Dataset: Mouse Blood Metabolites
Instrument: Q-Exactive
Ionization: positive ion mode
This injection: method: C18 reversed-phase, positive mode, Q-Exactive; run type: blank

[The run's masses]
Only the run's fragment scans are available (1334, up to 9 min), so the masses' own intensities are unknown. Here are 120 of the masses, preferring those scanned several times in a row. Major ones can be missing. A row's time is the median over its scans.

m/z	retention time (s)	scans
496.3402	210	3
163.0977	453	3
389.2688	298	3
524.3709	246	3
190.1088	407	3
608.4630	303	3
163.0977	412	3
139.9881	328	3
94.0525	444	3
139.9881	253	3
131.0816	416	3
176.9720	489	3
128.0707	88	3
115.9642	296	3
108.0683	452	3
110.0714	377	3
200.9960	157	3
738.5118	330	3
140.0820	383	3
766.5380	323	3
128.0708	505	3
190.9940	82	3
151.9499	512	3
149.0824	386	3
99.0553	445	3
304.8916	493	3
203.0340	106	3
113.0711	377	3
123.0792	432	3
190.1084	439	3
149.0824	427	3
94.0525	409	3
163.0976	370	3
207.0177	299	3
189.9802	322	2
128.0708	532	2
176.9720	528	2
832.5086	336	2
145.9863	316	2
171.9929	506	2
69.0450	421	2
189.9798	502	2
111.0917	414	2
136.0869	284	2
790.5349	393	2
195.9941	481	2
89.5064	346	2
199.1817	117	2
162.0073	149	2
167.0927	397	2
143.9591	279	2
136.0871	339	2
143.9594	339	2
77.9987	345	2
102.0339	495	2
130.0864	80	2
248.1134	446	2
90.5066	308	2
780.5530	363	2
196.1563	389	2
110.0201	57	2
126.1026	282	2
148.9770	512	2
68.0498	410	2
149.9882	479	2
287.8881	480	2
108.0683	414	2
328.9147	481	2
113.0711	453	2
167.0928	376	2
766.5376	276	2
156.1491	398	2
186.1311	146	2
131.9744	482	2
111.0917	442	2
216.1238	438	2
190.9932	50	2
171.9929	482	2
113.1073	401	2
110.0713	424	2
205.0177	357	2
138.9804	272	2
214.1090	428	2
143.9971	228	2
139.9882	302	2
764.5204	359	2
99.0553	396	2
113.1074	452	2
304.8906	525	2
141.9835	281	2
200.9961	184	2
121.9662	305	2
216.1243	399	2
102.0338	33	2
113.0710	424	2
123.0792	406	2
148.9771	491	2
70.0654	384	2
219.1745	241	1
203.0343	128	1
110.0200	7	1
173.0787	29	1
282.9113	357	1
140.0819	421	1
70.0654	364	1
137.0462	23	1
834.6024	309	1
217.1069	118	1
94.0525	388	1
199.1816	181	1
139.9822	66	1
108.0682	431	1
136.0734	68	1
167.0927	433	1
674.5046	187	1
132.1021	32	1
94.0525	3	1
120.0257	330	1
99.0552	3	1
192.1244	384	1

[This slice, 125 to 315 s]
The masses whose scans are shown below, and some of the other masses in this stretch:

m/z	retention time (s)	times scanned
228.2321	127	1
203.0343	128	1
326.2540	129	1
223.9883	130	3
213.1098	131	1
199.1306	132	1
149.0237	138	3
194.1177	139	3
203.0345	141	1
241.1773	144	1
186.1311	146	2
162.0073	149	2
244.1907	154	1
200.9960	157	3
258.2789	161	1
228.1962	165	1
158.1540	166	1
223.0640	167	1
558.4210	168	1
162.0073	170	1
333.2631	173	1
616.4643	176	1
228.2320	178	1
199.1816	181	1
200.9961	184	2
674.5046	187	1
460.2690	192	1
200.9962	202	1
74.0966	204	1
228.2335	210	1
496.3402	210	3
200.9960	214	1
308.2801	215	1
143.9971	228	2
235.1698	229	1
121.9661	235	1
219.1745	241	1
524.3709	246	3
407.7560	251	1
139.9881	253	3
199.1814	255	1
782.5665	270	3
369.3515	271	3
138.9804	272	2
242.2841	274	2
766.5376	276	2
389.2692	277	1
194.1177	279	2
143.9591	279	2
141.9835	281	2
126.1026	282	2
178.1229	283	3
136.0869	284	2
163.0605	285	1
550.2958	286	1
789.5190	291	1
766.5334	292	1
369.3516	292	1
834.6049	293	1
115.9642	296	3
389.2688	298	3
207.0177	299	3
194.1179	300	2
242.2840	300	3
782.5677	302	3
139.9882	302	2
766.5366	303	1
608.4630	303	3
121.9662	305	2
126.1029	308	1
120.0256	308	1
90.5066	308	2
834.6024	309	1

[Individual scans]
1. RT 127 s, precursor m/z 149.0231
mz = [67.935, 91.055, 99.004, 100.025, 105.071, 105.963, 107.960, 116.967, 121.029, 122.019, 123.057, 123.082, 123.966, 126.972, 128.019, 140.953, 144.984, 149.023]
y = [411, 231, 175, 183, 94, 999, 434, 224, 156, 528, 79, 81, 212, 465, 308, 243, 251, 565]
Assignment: Likely inorganic or metal-containing ion. This scan alone may not settle the call.

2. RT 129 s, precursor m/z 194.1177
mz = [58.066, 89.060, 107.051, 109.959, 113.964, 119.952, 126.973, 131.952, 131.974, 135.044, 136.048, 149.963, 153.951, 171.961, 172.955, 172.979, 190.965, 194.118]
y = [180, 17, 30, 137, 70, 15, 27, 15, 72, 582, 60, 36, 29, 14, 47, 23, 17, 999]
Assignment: Tentative composition C11H16NO2+.
Possible structures for C11H16NO2 [M]+ (probability): (4-carboxyphenyl)methyl-trimethylazanium, C[N+](C)(C)Cc1ccc(C(=O)O)cc1, p=0.26; (3-carboxyphenyl)methyl-trimethylazanium, C[N+](C)(C)Cc1cccc(C(=O)O)c1, p=0.03; not listed, p=0.71
Peak assignments: 194.118 precursor; 135.044 C8H7O2+; 58.066 C3H8N+

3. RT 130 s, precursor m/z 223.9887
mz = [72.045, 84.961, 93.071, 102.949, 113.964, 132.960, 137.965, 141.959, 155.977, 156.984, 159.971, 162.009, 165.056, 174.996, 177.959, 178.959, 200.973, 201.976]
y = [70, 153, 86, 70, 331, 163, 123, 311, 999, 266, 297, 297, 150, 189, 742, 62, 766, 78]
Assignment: Likely inorganic or metal-containing ion.

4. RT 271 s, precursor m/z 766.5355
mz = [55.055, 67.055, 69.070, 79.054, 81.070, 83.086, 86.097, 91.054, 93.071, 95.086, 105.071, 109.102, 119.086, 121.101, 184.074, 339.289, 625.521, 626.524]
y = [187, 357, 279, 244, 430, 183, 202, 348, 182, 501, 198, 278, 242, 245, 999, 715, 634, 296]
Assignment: The ion is C43H77NO8P+. Class: Glycerophospholipids.
Peak assignments: 625.521 C41H69O4+; 339.289 C21H39O3+; 184.074 C5H15NO4P+; 121.101 C9H13+; 119.086 C9H11+; 105.071 C8H9+; 95.086 C7H11+; 93.071 C7H9+; 91.054 C7H7+; 86.097 C5H12N+; 83.086 C6H11+; 81.070 C6H9+; 79.054 C6H7+; 69.070 C5H9+; 67.055 C5H7+; 55.055 C4H7+

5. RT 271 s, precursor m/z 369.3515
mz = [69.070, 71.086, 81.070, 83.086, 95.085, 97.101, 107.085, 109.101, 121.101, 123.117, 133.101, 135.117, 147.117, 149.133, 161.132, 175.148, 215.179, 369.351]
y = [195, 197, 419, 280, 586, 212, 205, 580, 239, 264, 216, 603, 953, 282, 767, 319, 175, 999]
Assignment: The ion is C27H45+. Class: Steroids and steroid derivatives.
Peak assignments: 369.351 precursor; 215.179 C16H23+; 175.148 C13H19+; 161.132 C12H17+; 149.133 C11H17+; 147.117 C11H15+; 135.117 C10H15+; 133.101 C10H13+; 123.117 C9H15+; 121.101 C9H13+; 109.101 C8H13+; 107.085 C8H11+; 97.101 C7H13+; 95.085 C7H11+; 83.086 C6H11+; 81.070 C6H9+; 71.086 C5H11+; 69.070 C5H9+

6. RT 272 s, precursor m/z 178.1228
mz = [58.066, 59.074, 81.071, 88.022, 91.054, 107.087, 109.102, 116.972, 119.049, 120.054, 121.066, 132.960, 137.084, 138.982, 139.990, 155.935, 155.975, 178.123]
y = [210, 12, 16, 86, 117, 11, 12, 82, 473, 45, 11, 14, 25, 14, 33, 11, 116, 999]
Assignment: The ion is C11H16NO+.
Possible structures for C11H16NO [M]+ (probability): (3-formylphenyl)methyl-trimethylazanium, C[N+](C)(C)Cc1cccc(C=O)c1, p=0.34; (2-formylphenyl)methyl-trimethylazanium, C[N+](C)(C)Cc1ccccc1C=O, p=0.27; trimethyl(phenacyl)azanium, C[N+](C)(C)CC(=O)c1ccccc1, p=0.16; (4-formylphenyl)methyl-trimethylazanium, C[N+](C)(C)Cc1ccc(C=O)cc1, p=0.04; not listed, p=0.19
Peak assignments: 178.123 precursor; 119.049 C8H7O+; 91.054 C7H7+; 58.066 C3H8N+

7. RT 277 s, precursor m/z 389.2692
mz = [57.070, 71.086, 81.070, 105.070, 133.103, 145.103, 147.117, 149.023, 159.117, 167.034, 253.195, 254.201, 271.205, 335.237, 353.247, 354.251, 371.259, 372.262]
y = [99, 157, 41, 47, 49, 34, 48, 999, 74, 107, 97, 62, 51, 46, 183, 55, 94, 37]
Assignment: The ion is C24H37O4+.
Peak assignments: 371.259 C24H35O3+; 353.247 C24H33O2+; 335.237 C24H31O+; 271.205 C19H27O+; 253.195 C19H25+; 167.034 C8H7O4+; 159.117 C12H15+; 149.023 C8H5O3+; 147.117 C11H15+; 105.070 C8H9+; 81.070 C6H9+; 71.086 C5H11+; 57.070 C4H9+

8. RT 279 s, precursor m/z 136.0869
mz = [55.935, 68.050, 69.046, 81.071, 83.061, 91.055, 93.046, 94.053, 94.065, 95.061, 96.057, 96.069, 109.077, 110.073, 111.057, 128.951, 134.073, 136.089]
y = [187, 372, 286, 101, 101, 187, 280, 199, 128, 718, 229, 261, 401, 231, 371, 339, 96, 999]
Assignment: The ion is C7H10N3+.
Peak assignments: 96.057 C4H6N3+; 95.061 C5H7N2+; 94.065 C6H8N+; 94.053 C5H6N2+•; 93.046 C5H5N2+; 83.061 C4H7N2+; 81.071 C6H9+; 69.046 C3H5N2+; 68.050 C4H6N+

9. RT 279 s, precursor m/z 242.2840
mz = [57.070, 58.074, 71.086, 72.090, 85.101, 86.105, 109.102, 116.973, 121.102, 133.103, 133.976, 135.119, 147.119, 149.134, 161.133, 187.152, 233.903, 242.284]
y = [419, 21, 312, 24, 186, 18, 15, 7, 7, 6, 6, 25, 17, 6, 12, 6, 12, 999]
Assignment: The ion is C16H36N+. Class: Organonitrogen compounds.
Peak assignments: 242.284 precursor; 85.101 C6H13+; 71.086 C5H11+; 57.070 C4H9+

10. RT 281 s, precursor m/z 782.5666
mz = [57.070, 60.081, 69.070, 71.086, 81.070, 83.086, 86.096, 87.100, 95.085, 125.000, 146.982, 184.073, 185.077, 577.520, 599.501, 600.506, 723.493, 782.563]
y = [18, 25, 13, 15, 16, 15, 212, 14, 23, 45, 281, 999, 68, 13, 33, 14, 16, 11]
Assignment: The ion is C42H82NNaO8P+. Class: Glycerophospholipids.
Peak assignments: 782.563 precursor; 146.982 C2H5NaO4P+; 86.096 C5H12N+

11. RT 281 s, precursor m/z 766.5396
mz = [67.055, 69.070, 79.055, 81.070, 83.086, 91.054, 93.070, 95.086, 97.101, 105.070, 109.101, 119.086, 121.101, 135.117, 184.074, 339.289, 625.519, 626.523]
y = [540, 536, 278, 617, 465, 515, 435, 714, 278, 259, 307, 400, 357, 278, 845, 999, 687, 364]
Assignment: The ion is C43H77NO8P+. Class: Glycerophospholipids.
Peak assignments: 625.519 C41H69O4+; 339.289 C21H39O3+; 184.074 C5H15NO4P+; 135.117 C10H15+; 121.101 C9H13+; 119.086 C9H11+; 109.101 C8H13+; 105.070 C8H9+; 97.101 C7H13+; 95.086 C7H11+; 93.070 C7H9+; 91.054 C7H7+; 83.086 C6H11+; 81.070 C6H9+; 79.055 C6H7+; 69.070 C5H9+; 67.055 C5H7+

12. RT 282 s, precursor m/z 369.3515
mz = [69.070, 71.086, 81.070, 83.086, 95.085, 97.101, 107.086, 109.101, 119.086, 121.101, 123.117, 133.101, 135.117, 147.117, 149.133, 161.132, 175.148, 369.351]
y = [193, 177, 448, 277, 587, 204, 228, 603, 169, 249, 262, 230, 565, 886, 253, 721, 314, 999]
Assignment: The ion is C27H45+. Class: Steroids and steroid derivatives.
Peak assignments: 369.351 precursor; 175.148 C13H19+; 161.132 C12H17+; 149.133 C11H17+; 147.117 C11H15+; 135.117 C10H15+; 133.101 C10H13+; 123.117 C9H15+; 121.101 C9H13+; 119.086 C9H11+; 109.101 C8H13+; 107.086 C8H11+; 97.101 C7H13+; 95.085 C7H11+; 83.086 C6H11+; 81.070 C6H9+; 71.086 C5H11+; 69.070 C5H9+

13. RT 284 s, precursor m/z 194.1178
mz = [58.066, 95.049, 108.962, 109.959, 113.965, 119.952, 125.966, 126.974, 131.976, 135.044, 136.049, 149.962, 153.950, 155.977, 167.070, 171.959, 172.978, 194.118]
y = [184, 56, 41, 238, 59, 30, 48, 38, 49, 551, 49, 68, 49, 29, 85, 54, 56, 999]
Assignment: The ion is C11H16NO2+.
Possible structures for C11H16NO2 [M]+ (probability): (4-carboxyphenyl)methyl-trimethylazanium, C[N+](C)(C)Cc1ccc(C(=O)O)cc1, p=0.22; (3-carboxyphenyl)methyl-trimethylazanium, C[N+](C)(C)Cc1cccc(C(=O)O)c1, p=0.06; not listed, p=0.72
Peak assignments: 194.118 precursor; 135.044 C8H7O2+; 95.049 C6H7O+; 58.066 C3H8N+

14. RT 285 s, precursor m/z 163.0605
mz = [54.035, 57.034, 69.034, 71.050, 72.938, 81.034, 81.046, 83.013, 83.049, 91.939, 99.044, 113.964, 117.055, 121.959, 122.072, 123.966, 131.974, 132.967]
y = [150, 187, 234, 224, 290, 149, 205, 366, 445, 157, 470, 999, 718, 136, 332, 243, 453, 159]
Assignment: The ion is C6H11O5+.

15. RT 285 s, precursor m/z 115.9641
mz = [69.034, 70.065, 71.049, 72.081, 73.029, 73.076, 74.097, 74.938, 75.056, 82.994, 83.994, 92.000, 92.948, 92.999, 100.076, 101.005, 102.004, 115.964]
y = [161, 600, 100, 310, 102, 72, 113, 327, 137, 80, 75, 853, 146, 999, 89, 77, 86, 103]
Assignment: No confident formula. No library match.

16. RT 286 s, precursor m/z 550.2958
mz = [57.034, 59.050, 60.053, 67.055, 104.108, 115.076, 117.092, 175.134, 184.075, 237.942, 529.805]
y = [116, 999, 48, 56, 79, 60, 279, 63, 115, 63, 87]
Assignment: By mass alone: 115.076 C6H11O2+, 104.108 C5H14NO+, 67.055 C5H7+, 59.050 C3H7O+, 57.034 C3H5O+. Tentative formulas, best first: C36H40NO4+, score 0.39; C27H45NNaO9+, score 0.12. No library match.

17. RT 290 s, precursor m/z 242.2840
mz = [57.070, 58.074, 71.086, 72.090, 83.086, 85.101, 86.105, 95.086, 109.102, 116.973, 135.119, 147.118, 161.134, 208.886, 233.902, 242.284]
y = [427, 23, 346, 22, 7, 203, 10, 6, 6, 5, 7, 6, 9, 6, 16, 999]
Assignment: The ion is C16H36N+. Class: Organonitrogen compounds.
Peak assignments: 242.284 precursor; 85.101 C6H13+; 71.086 C5H11+; 57.070 C4H9+

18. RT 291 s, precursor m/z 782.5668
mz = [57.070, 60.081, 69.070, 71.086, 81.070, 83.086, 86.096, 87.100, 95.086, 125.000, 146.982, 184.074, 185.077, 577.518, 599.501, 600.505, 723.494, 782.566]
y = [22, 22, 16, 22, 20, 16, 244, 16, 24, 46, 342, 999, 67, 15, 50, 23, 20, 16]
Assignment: The ion is C42H82NNaO8P+. Class: Glycerophospholipids.
Peak assignments: 782.566 precursor; 146.982 C2H5NaO4P+; 86.096 C5H12N+

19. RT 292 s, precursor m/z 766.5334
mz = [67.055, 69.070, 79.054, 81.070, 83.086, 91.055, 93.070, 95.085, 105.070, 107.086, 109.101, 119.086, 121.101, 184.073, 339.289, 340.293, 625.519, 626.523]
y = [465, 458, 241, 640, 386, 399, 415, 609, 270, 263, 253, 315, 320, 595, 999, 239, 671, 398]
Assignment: The ion is C43H77NO8P+. Class: Glycerophospholipids.
Peak assignments: 625.519 C41H69O4+; 339.289 C21H39O3+; 184.073 C5H15NO4P+; 121.101 C9H13+; 119.086 C9H11+; 109.101 C8H13+; 107.086 C8H11+; 105.070 C8H9+; 95.085 C7H11+; 93.070 C7H9+; 91.055 C7H7+; 83.086 C6H11+; 81.070 C6H9+; 79.054 C6H7+; 69.070 C5H9+; 67.055 C5H7+

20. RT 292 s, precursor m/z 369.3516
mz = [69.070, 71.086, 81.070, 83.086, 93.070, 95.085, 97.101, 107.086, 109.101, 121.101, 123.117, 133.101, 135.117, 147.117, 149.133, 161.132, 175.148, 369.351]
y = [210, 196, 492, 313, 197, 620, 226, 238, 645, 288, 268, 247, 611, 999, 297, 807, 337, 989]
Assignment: The ion is C27H45+. Class: Steroids and steroid derivatives.
Peak assignments: 369.351 precursor; 175.148 C13H19+; 161.132 C12H17+; 149.133 C11H17+; 147.117 C11H15+; 135.117 C10H15+; 133.101 C10H13+; 123.117 C9H15+; 121.101 C9H13+; 109.101 C8H13+; 107.086 C8H11+; 97.101 C7H13+; 95.085 C7H11+; 93.070 C7H9+; 83.086 C6H11+; 81.070 C6H9+; 71.086 C5H11+; 69.070 C5H9+

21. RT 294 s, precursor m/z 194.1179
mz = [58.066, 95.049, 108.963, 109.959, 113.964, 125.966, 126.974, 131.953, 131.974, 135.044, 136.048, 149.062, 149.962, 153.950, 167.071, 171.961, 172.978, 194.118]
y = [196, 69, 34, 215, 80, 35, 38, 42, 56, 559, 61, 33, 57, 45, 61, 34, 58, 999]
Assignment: The ion is C11H16NO2+.
Possible structures for C11H16NO2 [M]+ (probability): (4-carboxyphenyl)methyl-trimethylazanium, C[N+](C)(C)Cc1ccc(C(=O)O)cc1, p=0.22; (3-carboxyphenyl)methyl-trimethylazanium, C[N+](C)(C)Cc1cccc(C(=O)O)c1, p=0.06; not listed, p=0.72
Peak assignments: 194.118 precursor; 135.044 C8H7O2+; 95.049 C6H7O+; 58.066 C3H8N+

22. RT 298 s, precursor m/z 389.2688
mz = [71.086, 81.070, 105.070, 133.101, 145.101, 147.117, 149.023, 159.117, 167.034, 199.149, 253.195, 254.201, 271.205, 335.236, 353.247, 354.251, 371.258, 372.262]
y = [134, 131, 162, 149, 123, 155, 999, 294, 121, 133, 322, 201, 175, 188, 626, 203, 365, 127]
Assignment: The ion is C24H37O4+. Class: Steroids and steroid derivatives.
Peak assignments: 371.258 C24H35O3+; 353.247 C24H33O2+; 335.236 C24H31O+; 271.205 C19H27O+; 253.195 C19H25+; 199.149 C15H19+; 167.034 C8H7O4+; 159.117 C12H15+; 149.023 C8H5O3+; 147.117 C11H15+; 145.101 C11H13+; 133.101 C10H13+; 105.070 C8H9+; 81.070 C6H9+; 71.086 C5H11+

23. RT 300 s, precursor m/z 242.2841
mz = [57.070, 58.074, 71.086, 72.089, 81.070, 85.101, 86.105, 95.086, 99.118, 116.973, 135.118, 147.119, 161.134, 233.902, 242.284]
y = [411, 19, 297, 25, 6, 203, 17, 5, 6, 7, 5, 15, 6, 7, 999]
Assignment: The ion is C16H36N+. Class: Organonitrogen compounds.
Peak assignments: 242.284 precursor; 85.101 C6H13+; 71.086 C5H11+; 57.070 C4H9+

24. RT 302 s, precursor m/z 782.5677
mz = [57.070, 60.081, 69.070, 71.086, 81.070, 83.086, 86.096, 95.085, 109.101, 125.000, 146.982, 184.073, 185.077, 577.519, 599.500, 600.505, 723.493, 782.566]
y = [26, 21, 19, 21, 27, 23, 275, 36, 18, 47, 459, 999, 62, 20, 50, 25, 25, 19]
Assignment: The ion is C42H82NNaO8P+. Class: Glycerophospholipids.
Peak assignments: 782.566 precursor; 146.982 C2H5NaO4P+; 86.096 C5H12N+

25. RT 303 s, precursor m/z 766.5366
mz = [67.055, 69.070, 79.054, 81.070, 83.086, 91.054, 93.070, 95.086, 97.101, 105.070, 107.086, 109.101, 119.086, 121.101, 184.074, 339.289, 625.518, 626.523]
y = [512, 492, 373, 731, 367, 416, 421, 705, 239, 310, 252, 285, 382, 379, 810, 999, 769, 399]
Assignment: The ion is C43H77NO8P+. Class: Glycerophospholipids.
Peak assignments: 626.523 C37H73NO4P+; 625.518 C41H69O4+; 339.289 C21H39O3+; 184.074 C5H15NO4P+; 121.101 C9H13+; 119.086 C9H11+; 109.101 C8H13+; 107.086 C8H11+; 105.070 C8H9+; 97.101 C7H13+; 95.086 C7H11+; 93.070 C7H9+; 91.054 C7H7+; 83.086 C6H11+; 81.070 C6H9+; 79.054 C6H7+; 69.070 C5H9+; 67.055 C5H7+

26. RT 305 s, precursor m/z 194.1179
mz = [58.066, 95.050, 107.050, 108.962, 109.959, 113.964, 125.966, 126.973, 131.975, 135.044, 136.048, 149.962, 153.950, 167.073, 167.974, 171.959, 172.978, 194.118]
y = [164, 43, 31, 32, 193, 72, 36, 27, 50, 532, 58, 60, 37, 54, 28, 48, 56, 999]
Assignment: The ion is C11H16NO2+.
Possible structures for C11H16NO2 [M]+ (probability): (4-carboxyphenyl)methyl-trimethylazanium, C[N+](C)(C)Cc1ccc(C(=O)O)cc1, p=0.22; (3-carboxyphenyl)methyl-trimethylazanium, C[N+](C)(C)Cc1cccc(C(=O)O)c1, p=0.06; not listed, p=0.72
Peak assignments: 194.118 precursor; 135.044 C8H7O2+; 95.050 C6H7O+; 58.066 C3H8N+

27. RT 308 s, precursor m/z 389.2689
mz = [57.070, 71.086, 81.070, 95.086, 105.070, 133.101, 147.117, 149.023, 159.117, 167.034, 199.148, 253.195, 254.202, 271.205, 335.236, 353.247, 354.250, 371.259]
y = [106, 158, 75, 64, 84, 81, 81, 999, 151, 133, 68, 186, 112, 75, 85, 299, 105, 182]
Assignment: The ion is C24H37O4+.
Peak assignments: 371.259 C24H35O3+; 353.247 C24H33O2+; 335.236 C24H31O+; 271.205 C19H27O+; 254.202 C19H26+•; 253.195 C19H25+; 199.148 C15H19+; 167.034 C8H7O4+; 159.117 C12H15+; 149.023 C8H5O3+; 147.117 C11H15+; 133.101 C10H13+; 105.070 C8H9+; 95.086 C7H11+; 81.070 C6H9+; 71.086 C5H11+; 57.070 C4H9+

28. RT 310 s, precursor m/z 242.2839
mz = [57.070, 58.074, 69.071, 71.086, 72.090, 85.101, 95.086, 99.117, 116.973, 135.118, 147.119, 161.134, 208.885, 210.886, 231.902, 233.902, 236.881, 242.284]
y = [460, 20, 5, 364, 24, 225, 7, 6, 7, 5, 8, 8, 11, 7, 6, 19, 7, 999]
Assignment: The ion is C16H36N+. Class: Organonitrogen compounds.
Peak assignments: 242.284 precursor; 85.101 C6H13+; 71.086 C5H11+; 57.070 C4H9+

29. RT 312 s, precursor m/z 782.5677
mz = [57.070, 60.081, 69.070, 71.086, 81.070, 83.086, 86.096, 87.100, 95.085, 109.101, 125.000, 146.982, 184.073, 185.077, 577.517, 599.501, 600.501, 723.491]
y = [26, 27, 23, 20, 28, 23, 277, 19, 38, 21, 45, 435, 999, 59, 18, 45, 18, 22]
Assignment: The ion is C42H82NNaO8P+. Class: Glycerophospholipids.
Peak assignments: 146.982 C2H5NaO4P+; 86.096 C5H12N+

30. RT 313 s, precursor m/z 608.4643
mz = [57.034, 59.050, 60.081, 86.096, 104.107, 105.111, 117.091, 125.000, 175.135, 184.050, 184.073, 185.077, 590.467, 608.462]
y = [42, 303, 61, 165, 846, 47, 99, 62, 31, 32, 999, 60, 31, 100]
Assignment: [M+H]+ of LPC 24:0, C32H66NO7P (rule-based lipid annotation). Branching and the place of the chain on the backbone are not determined.
Peak assignments: 608.462 precursor; 184.073 C5H15NO4P+; 125.000 C2H6O4P+; 117.091 C6H13O2+; 104.107 C5H14NO+; 86.096 C5H12N+; 60.081 C3H10N+; 59.050 C3H7O+; 57.034 C3H5O+

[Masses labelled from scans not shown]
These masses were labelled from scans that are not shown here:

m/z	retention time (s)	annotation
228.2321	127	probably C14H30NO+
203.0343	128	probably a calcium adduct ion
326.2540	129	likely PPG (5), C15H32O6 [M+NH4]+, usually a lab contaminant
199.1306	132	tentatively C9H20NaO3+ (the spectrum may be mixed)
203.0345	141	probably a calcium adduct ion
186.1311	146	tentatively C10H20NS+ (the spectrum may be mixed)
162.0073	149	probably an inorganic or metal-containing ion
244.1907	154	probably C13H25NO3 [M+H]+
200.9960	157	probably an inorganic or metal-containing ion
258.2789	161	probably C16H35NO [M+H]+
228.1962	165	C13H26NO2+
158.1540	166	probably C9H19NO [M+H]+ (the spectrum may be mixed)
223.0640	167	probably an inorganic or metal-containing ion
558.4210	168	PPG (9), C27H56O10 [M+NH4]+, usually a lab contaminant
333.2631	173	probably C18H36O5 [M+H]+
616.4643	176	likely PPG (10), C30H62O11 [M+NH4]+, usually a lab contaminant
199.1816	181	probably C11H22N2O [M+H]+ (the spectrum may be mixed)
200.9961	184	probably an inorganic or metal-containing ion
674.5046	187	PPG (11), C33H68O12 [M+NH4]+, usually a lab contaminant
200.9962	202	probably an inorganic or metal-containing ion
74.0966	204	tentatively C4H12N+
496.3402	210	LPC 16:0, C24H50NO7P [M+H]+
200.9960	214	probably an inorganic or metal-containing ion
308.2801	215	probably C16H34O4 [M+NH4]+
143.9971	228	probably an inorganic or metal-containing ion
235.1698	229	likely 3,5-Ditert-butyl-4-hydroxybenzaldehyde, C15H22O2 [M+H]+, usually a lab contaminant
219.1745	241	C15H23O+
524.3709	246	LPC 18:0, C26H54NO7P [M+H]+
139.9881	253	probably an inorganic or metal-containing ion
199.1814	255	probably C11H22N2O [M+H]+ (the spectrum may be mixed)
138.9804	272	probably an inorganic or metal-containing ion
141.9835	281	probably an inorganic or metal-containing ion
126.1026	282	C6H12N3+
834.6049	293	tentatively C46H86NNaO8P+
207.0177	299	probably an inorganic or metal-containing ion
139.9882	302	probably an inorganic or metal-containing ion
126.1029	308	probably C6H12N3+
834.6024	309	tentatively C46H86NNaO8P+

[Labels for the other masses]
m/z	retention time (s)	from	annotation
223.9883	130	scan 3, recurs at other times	probably an inorganic or metal-containing ion (perhaps background, or a peak's tail)
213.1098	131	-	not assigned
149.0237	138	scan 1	probably an inorganic or metal-containing ion
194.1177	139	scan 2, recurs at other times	tentatively C11H16NO2+ (perhaps background, or a peak's tail)
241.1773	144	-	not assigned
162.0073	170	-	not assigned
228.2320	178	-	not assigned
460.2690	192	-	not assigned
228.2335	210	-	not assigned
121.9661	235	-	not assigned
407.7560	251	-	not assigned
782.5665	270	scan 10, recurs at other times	C42H82NNaO8P+ (perhaps background, or a peak's tail)
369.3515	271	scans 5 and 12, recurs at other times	C27H45+ (perhaps background, or a peak's tail)
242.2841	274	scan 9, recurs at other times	C16H36N+ (perhaps background, or a peak's tail)
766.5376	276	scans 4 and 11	C43H77NO8P+
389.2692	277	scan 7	C24H37O4+
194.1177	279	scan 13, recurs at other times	C11H16NO2+ (perhaps background, or a peak's tail)
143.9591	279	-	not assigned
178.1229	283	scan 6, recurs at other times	C11H16NO+ (perhaps background, or a peak's tail)
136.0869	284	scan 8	C7H10N3+
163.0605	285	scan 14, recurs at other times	probably C6H11O5+ (perhaps background, or a peak's tail)
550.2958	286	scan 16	not assigned
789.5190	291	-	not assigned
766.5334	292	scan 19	C43H77NO8P+
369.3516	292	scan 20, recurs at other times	C27H45+ (perhaps background, or a peak's tail)
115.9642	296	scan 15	not assigned
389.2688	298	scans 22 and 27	C24H37O4+
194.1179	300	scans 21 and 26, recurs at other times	C11H16NO2+ (perhaps background, or a peak's tail)
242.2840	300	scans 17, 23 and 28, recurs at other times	C16H36N+ (perhaps background, or a peak's tail)
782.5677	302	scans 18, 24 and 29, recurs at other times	C42H82NNaO8P+ (perhaps background, or a peak's tail)
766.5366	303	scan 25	C43H77NO8P+
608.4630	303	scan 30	LPC 24:0, C32H66NO7P [M+H]+
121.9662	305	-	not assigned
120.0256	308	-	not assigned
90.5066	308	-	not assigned